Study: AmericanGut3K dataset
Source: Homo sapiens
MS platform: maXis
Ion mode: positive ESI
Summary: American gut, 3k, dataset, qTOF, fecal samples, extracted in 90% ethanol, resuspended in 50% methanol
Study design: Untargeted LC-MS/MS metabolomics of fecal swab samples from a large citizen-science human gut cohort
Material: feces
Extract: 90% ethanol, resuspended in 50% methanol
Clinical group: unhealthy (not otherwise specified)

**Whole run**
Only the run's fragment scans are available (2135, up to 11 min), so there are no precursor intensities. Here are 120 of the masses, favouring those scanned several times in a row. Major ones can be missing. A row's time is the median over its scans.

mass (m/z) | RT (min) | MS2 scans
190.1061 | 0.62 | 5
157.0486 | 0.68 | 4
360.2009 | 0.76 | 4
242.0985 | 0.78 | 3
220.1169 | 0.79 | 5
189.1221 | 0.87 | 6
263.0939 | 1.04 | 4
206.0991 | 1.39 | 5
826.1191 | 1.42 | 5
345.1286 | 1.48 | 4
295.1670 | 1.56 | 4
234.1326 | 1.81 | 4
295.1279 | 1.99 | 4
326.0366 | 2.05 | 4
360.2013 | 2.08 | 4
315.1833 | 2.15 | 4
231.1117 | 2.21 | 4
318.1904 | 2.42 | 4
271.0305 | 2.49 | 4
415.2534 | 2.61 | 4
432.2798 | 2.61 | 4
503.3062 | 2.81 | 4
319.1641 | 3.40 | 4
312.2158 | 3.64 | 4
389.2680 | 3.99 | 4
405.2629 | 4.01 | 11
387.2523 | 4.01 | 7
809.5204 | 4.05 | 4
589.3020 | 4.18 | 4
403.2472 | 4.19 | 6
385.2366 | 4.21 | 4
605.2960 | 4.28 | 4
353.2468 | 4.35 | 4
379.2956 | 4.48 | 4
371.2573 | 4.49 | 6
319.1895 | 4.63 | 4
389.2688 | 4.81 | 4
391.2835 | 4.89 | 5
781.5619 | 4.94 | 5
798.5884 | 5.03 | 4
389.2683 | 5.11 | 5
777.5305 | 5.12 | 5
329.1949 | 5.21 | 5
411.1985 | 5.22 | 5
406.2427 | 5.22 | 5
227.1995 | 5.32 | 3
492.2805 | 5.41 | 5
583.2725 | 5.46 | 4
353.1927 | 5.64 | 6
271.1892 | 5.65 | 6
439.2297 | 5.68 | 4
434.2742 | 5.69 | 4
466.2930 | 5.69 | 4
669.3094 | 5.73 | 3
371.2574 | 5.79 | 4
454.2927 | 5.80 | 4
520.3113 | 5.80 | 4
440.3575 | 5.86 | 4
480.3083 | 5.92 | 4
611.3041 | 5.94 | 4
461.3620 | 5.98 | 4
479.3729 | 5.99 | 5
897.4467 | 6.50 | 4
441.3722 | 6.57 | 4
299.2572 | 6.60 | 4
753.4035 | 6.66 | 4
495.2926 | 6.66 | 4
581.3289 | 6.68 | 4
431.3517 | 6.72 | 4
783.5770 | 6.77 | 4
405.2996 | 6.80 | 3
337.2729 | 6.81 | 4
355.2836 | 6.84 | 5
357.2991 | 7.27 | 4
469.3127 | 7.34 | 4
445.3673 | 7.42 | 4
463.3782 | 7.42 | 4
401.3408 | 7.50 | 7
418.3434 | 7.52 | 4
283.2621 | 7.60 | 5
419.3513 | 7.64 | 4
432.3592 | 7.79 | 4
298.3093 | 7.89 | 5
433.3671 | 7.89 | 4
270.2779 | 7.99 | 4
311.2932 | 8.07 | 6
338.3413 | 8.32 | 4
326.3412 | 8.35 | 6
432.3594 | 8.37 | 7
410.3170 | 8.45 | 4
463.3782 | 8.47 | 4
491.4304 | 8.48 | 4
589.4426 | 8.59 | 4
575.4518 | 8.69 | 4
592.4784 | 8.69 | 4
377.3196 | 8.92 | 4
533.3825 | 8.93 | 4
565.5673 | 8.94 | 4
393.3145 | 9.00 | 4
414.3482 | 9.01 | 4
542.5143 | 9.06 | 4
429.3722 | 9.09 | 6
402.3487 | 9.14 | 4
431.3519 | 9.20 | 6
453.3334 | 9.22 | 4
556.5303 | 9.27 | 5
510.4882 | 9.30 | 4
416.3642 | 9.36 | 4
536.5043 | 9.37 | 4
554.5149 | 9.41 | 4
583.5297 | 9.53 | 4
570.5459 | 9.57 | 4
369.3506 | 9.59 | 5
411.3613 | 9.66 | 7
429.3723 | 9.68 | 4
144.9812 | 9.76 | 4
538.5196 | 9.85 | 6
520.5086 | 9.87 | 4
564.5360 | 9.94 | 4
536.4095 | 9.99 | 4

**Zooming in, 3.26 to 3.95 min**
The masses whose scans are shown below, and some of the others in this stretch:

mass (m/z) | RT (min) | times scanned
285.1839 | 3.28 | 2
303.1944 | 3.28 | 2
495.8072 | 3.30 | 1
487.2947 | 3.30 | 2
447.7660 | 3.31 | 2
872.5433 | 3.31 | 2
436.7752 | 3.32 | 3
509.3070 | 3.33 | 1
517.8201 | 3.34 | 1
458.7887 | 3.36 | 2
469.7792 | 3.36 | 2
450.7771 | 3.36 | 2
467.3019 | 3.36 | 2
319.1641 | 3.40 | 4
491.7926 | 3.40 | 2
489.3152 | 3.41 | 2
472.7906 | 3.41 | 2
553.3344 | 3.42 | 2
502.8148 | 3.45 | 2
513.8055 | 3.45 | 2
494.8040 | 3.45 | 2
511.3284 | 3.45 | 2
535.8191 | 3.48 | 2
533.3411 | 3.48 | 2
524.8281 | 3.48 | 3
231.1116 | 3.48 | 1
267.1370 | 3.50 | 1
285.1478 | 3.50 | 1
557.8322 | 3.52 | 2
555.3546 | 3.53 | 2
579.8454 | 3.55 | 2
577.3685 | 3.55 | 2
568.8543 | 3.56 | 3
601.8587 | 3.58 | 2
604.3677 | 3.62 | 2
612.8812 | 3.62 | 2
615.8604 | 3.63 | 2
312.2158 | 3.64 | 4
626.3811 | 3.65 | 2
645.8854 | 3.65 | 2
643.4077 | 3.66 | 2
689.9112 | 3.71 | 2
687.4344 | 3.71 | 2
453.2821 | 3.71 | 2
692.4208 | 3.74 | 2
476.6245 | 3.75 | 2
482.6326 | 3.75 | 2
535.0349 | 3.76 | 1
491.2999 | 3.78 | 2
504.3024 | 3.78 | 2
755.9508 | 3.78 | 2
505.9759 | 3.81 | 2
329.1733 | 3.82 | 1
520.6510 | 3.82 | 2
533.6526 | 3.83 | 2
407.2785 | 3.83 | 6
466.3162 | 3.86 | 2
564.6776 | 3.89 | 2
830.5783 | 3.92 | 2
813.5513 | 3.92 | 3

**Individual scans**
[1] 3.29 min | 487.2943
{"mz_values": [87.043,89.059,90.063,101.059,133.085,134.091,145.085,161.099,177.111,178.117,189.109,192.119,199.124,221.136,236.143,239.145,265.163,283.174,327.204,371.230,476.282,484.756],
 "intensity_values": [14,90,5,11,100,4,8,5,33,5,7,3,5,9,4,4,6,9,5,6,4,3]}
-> By mass alone: 89.059 C4H9O2+, 87.043 C4H7O2+. Possible markers: 89.059 (polyethylene glycol unit). Formula: undetermined. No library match.

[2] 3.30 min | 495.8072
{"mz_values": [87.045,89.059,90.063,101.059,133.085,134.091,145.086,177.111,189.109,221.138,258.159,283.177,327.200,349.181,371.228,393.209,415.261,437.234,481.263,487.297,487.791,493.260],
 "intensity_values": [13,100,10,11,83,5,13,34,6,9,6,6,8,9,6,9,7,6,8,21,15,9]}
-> By mass alone: 89.059 C4H9O2+, 87.045 C4H7O2+. Possible markers: 89.059 (polyethylene glycol unit). Formula: undetermined. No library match.

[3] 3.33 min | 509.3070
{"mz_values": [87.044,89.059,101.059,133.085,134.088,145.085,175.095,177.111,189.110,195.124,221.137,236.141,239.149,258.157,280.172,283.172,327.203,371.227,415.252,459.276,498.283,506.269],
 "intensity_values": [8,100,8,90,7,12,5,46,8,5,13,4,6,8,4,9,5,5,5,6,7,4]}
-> By mass alone: 89.059 C4H9O2+, 87.044 C4H7O2+. Possible markers: 89.059 (polyethylene glycol unit). Formula: undetermined. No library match.

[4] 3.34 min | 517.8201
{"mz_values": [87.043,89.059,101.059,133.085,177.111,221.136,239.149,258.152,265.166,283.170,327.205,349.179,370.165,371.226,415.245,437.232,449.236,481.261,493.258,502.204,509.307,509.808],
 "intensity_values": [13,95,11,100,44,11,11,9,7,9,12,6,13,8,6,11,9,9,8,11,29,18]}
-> By mass alone: 89.059 C4H9O2+, 87.043 C4H7O2+. Possible markers: 89.059 (polyethylene glycol unit). Formula: undetermined. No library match.

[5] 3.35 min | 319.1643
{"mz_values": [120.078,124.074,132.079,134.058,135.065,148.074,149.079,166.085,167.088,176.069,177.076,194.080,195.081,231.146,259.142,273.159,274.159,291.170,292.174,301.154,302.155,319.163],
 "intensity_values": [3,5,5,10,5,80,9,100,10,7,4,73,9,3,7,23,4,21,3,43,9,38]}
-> Fragments: 166.085 C9H12NO2+, 148.074 C9H10NO+. Likely formula C17H22N2O4 ([M+H]+, ion C17H23N2O4+).

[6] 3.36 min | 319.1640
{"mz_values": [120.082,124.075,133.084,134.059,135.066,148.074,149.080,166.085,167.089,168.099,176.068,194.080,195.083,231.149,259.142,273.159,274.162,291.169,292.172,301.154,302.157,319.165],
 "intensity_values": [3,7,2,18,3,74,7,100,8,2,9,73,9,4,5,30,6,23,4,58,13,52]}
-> Assigned ions: 166.085 C9H12NO2+, 148.074 C9H10NO+. Likely formula C17H22N2O4 ([M+H]+, ion C17H23N2O4+).

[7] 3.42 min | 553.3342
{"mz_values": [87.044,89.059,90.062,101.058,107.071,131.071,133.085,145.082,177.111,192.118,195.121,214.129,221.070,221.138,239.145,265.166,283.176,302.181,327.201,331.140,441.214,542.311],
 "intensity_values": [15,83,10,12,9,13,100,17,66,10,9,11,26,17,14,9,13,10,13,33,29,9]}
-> By mass alone: 89.059 C4H9O2+, 87.044 C4H7O2+. Possible markers: 89.059 (polyethylene glycol unit). Formula: undetermined. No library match.

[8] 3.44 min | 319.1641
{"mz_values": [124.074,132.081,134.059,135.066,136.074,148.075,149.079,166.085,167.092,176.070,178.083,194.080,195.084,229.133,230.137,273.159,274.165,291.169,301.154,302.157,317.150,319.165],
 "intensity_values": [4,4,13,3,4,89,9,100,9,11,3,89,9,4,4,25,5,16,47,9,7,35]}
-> Likely formula C17H22N2O4 ([M+H]+, ion C17H23N2O4+).

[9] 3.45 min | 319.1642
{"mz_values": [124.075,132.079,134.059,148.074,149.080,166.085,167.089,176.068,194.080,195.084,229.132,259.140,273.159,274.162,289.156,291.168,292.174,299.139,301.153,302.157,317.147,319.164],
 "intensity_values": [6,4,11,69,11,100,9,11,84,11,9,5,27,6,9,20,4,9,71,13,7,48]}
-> Assigned product ions: 301.153 C17H21N2O3+, 194.080 C10H12NO3+, 166.085 C9H12NO2+. Likely formula C17H22N2O4 ([M+H]+, ion C17H23N2O4+).

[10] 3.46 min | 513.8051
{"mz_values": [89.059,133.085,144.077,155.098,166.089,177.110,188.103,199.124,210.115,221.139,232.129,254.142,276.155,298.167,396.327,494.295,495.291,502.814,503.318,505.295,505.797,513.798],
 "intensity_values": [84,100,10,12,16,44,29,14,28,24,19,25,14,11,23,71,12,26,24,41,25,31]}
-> By mass alone: 89.059 C4H9O2+. Possible markers: 89.059 (polyethylene glycol unit). Formula: undetermined. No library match.

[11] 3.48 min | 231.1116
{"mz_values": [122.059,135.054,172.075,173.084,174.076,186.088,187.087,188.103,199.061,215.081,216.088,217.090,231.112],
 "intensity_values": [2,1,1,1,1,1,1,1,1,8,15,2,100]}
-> Likely formula C13H14N2O2 ([M+H]+, ion C13H15N2O2+).

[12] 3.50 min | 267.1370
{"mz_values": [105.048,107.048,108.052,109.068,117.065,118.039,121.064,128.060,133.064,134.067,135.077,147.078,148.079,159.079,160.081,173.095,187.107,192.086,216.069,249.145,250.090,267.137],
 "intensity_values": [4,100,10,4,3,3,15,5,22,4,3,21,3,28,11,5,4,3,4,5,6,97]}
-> Ion formula probably C18H19O2+. A better scan would help confirm this.
Structure candidates for C18H22O4 [M+H-2H2O]+, most likely first: Enterodiol, OCC(Cc1cccc(O)c1)C(CO)Cc1cccc(O)c1, p=15%; not listed, p=85%

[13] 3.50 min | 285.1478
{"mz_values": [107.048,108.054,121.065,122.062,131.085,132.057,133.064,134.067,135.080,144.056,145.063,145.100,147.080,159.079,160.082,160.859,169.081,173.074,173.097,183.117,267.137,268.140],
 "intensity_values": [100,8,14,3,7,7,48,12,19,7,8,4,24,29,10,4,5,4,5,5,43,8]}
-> Peaks explained: 267.137 C18H19O2+, 159.079 C11H11O+, 133.064 C9H9O+, 107.048 C7H7O+. The ion is C18H21O3+.

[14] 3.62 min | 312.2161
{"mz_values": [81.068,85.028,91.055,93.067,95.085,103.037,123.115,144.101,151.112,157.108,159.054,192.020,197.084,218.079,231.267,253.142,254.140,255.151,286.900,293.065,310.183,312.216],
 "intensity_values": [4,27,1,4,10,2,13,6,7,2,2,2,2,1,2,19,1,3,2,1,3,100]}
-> CAR 10:2, C17H29NO4, [M+H]+; acylcarnitine by its class-specific fragments.

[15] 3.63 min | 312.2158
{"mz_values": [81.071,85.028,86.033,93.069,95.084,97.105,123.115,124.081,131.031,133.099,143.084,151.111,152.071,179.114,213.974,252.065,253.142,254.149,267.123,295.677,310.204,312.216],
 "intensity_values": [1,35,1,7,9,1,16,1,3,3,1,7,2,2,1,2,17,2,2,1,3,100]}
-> Lipid: CAR 10:2 (C17H29NO4, [M+H]+).

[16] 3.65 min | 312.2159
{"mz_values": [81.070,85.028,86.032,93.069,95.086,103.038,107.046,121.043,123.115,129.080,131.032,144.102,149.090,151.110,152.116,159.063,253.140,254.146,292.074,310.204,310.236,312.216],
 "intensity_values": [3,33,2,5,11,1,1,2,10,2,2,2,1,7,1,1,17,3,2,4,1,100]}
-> Fragment formulas: 253.140 C14H21O4+, 85.028 C4H5O2+. CAR 10:2, C17H29NO4, [M+H]+; acylcarnitine by its class-specific fragments.

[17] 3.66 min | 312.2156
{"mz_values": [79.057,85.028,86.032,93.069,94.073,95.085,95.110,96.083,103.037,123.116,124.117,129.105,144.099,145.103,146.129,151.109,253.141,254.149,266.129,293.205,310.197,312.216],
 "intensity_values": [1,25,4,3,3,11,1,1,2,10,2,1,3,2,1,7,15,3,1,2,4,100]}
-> The ion is C17H30NO4+. Class: Fatty Acyls.

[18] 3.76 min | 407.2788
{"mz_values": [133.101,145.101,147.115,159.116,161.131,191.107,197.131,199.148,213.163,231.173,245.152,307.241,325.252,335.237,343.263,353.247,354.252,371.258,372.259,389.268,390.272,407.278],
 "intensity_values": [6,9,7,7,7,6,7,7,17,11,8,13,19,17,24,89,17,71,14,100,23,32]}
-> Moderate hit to 3-alpha-7-beta-12-keto, CC(CCC(=O)O)C1CCC2C3C(O)CC4CC(O)CCC4(C)C3CC(=O)C12C; C24H38O5 as [M+H]+. The formula is firmer than the structure.

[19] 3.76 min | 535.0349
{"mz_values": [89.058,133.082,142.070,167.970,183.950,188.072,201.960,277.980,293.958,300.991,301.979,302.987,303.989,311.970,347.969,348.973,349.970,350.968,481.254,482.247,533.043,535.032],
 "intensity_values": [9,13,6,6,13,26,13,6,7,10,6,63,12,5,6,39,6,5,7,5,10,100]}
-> By mass alone: 89.058 C4H9O2+. Formula: undetermined. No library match.

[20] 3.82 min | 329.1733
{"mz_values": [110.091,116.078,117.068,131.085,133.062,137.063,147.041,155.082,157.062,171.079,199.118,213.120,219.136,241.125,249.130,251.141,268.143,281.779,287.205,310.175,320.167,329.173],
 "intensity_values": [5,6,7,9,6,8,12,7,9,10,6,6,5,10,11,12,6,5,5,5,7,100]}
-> Ion formula probably C20H25O4+. A better scan would help confirm this.

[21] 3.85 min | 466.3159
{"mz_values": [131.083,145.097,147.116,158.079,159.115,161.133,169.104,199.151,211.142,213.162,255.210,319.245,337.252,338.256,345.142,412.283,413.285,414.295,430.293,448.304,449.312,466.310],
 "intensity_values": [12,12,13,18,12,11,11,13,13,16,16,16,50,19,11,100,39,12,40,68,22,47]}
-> Formula C26H43NO6, ion [M+H]+. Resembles glycocholic acid (CC(CCC(=O)NCC(=O)O)C1CCC2C3C(O)CC4CC(O)CCC4(C)C3CC(O)C12C) but not peak for peak; possibly an isomer. (Lipids and lipid-like molecules > Steroids and steroid derivatives)

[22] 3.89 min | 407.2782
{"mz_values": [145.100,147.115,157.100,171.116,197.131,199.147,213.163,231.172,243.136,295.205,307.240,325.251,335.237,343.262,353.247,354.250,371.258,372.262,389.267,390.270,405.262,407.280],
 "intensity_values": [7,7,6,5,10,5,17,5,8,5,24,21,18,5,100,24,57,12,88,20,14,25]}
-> [M+H]+ of C24H38O5. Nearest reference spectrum 3-alpha-7-beta-12-keto, CC(CCC(=O)O)C1CCC2C3C(O)CC4CC(O)CCC4(C)C3CC(=O)C12C; the fit is partial, so an isomer is as likely.

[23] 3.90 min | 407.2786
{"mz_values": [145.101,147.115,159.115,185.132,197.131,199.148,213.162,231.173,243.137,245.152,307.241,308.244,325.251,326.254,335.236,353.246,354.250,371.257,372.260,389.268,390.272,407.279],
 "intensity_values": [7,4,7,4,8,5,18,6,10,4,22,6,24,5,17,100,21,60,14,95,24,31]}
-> Losses: H2O (water) to 389.268, H4O2 (two waters) to 371.257. Tentative: 3-alpha-7-beta-12-keto (C24H38O5, [M+H]+), CC(CCC(=O)O)C1CCC2C3C(O)CC4CC(O)CCC4(C)C3CC(=O)C12C, or a close isomer.

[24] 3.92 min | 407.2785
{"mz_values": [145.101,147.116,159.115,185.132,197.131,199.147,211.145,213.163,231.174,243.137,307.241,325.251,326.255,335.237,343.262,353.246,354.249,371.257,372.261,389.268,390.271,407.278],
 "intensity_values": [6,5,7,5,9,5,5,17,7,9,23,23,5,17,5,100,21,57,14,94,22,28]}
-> [M+H]+ of C24H38O5. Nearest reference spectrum 3-alpha-7-beta-12-keto, CC(CCC(=O)O)C1CCC2C3C(O)CC4CC(O)CCC4(C)C3CC(=O)C12C; the fit is partial, so an isomer is as likely.

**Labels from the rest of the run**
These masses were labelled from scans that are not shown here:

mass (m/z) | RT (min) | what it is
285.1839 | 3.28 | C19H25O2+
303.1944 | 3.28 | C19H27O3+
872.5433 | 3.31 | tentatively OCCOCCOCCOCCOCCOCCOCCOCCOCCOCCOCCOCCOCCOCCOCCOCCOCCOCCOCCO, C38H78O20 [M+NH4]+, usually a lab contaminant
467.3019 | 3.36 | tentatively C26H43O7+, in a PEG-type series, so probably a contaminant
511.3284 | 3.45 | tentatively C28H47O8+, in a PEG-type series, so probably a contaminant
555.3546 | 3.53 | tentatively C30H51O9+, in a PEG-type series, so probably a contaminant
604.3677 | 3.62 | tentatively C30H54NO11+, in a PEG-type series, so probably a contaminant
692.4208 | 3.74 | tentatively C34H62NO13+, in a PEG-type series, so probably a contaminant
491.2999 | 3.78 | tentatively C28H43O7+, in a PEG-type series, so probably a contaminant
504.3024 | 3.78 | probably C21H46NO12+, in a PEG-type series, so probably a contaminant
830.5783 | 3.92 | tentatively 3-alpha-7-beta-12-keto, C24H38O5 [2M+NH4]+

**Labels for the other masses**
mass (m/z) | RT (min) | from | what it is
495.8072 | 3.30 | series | probably a PEG-type polymer or detergent, in a series with steps of C2H4O
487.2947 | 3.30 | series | probably a PEG-type polymer or detergent, in a series with steps of C2H4O
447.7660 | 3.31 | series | probably a PEG-type polymer or detergent, in a series with steps of C2H4O
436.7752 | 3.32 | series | probably a PEG-type polymer or detergent, in a series with steps of C2H4O
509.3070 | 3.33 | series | probably a PEG-type polymer or detergent, in a series with steps of C2H4O
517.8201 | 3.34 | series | probably a PEG-type polymer or detergent, in a series with steps of C2H4O
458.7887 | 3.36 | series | probably a PEG-type polymer or detergent, in a series with steps of C2H4O
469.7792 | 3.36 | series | probably a PEG-type polymer or detergent, in a series with steps of C2H4O
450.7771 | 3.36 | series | probably a PEG-type polymer or detergent, in a series with steps of C2H4O
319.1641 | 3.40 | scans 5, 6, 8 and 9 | probably C17H22N2O4 [M+H]+
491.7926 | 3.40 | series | probably a PEG-type polymer or detergent, in a series with steps of C2H4O
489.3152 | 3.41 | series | probably a PEG-type polymer or detergent, in a series with steps of C2H4O
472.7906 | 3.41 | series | probably a PEG-type polymer or detergent, in a series with steps of C2H4O
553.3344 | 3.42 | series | probably a PEG-type polymer or detergent, in a series with steps of C2H4O
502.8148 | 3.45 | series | probably a PEG-type polymer or detergent, in a series with steps of C2H4O
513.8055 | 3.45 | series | probably a PEG-type polymer or detergent, in a series with steps of C2H4O
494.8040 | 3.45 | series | probably a PEG-type polymer or detergent, in a series with steps of C2H4O
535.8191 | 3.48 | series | probably a PEG-type polymer or detergent, in a series with steps of C2H4O
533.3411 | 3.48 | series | probably a PEG-type polymer or detergent, in a series with steps of C2H4O
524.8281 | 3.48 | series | probably a PEG-type polymer or detergent, in a series with steps of C2H4O
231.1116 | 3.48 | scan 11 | probably C13H14N2O2 [M+H]+
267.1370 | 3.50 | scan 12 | tentatively C18H19O2+
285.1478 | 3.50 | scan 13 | C18H21O3+
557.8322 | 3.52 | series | probably a PEG-type polymer or detergent, in a series with steps of C2H4O
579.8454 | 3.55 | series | probably a PEG-type polymer or detergent, in a series with steps of C2H4O
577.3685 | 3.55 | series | probably a PEG-type polymer or detergent, in a series with steps of C2H4O
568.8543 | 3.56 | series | probably a PEG-type polymer or detergent, in a series with steps of C2H4O
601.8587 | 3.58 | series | probably a PEG-type polymer or detergent, in a series with steps of C2H4O
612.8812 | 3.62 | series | probably a PEG-type polymer or detergent, in a series with steps of C2H4O
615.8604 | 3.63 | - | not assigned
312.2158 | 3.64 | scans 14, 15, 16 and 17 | CAR 10:2, C17H29NO4 [M+H]+
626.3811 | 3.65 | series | probably a PEG-type polymer or detergent, in a series with steps of C2H4O
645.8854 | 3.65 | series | probably a PEG-type polymer or detergent, in a series with steps of C2H4O
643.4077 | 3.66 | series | probably a PEG-type polymer or detergent, in a series with steps of C2H4O
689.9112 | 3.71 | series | probably a PEG-type polymer or detergent, in a series with steps of C2H4O
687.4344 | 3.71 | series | probably a PEG-type polymer or detergent, in a series with steps of C2H4O
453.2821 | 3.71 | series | probably a PEG-type polymer or detergent, in a series with steps of C2H4O
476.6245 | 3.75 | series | probably a PEG-type polymer or detergent, in a series with steps of C2H4O
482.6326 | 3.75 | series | probably a PEG-type polymer or detergent, in a series with steps of C2H4O
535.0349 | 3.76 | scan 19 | not assigned
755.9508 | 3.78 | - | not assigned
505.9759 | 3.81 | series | probably a PEG-type polymer or detergent, in a series with steps of C2H4O
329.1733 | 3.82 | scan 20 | tentatively C20H25O4+
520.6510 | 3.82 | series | probably a PEG-type polymer or detergent, in a series with steps of C2H4O
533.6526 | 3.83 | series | probably a PEG-type polymer or detergent, in a series with steps of C2H4O
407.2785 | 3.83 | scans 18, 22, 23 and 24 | tentatively 3-alpha-7-beta-12-keto or an isomer, C24H38O5 [M+H]+
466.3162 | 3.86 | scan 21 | tentatively glycocholic acid or an isomer, C26H43NO6 [M+H]+
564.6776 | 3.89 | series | probably a PEG-type polymer or detergent, in a series with steps of C2H4O
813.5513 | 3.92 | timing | probably [2M+H]+ of the molecule that gives 830.5783 (tentatively 3-alpha-7-beta-12-keto)

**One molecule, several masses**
- At 3.92 min, 2 masses probably come from one molecule, tentatively 3-alpha-7-beta-12-keto (C24H38O5): 830.5783 [2M+NH4]+ and 813.5513 [2M+H]+.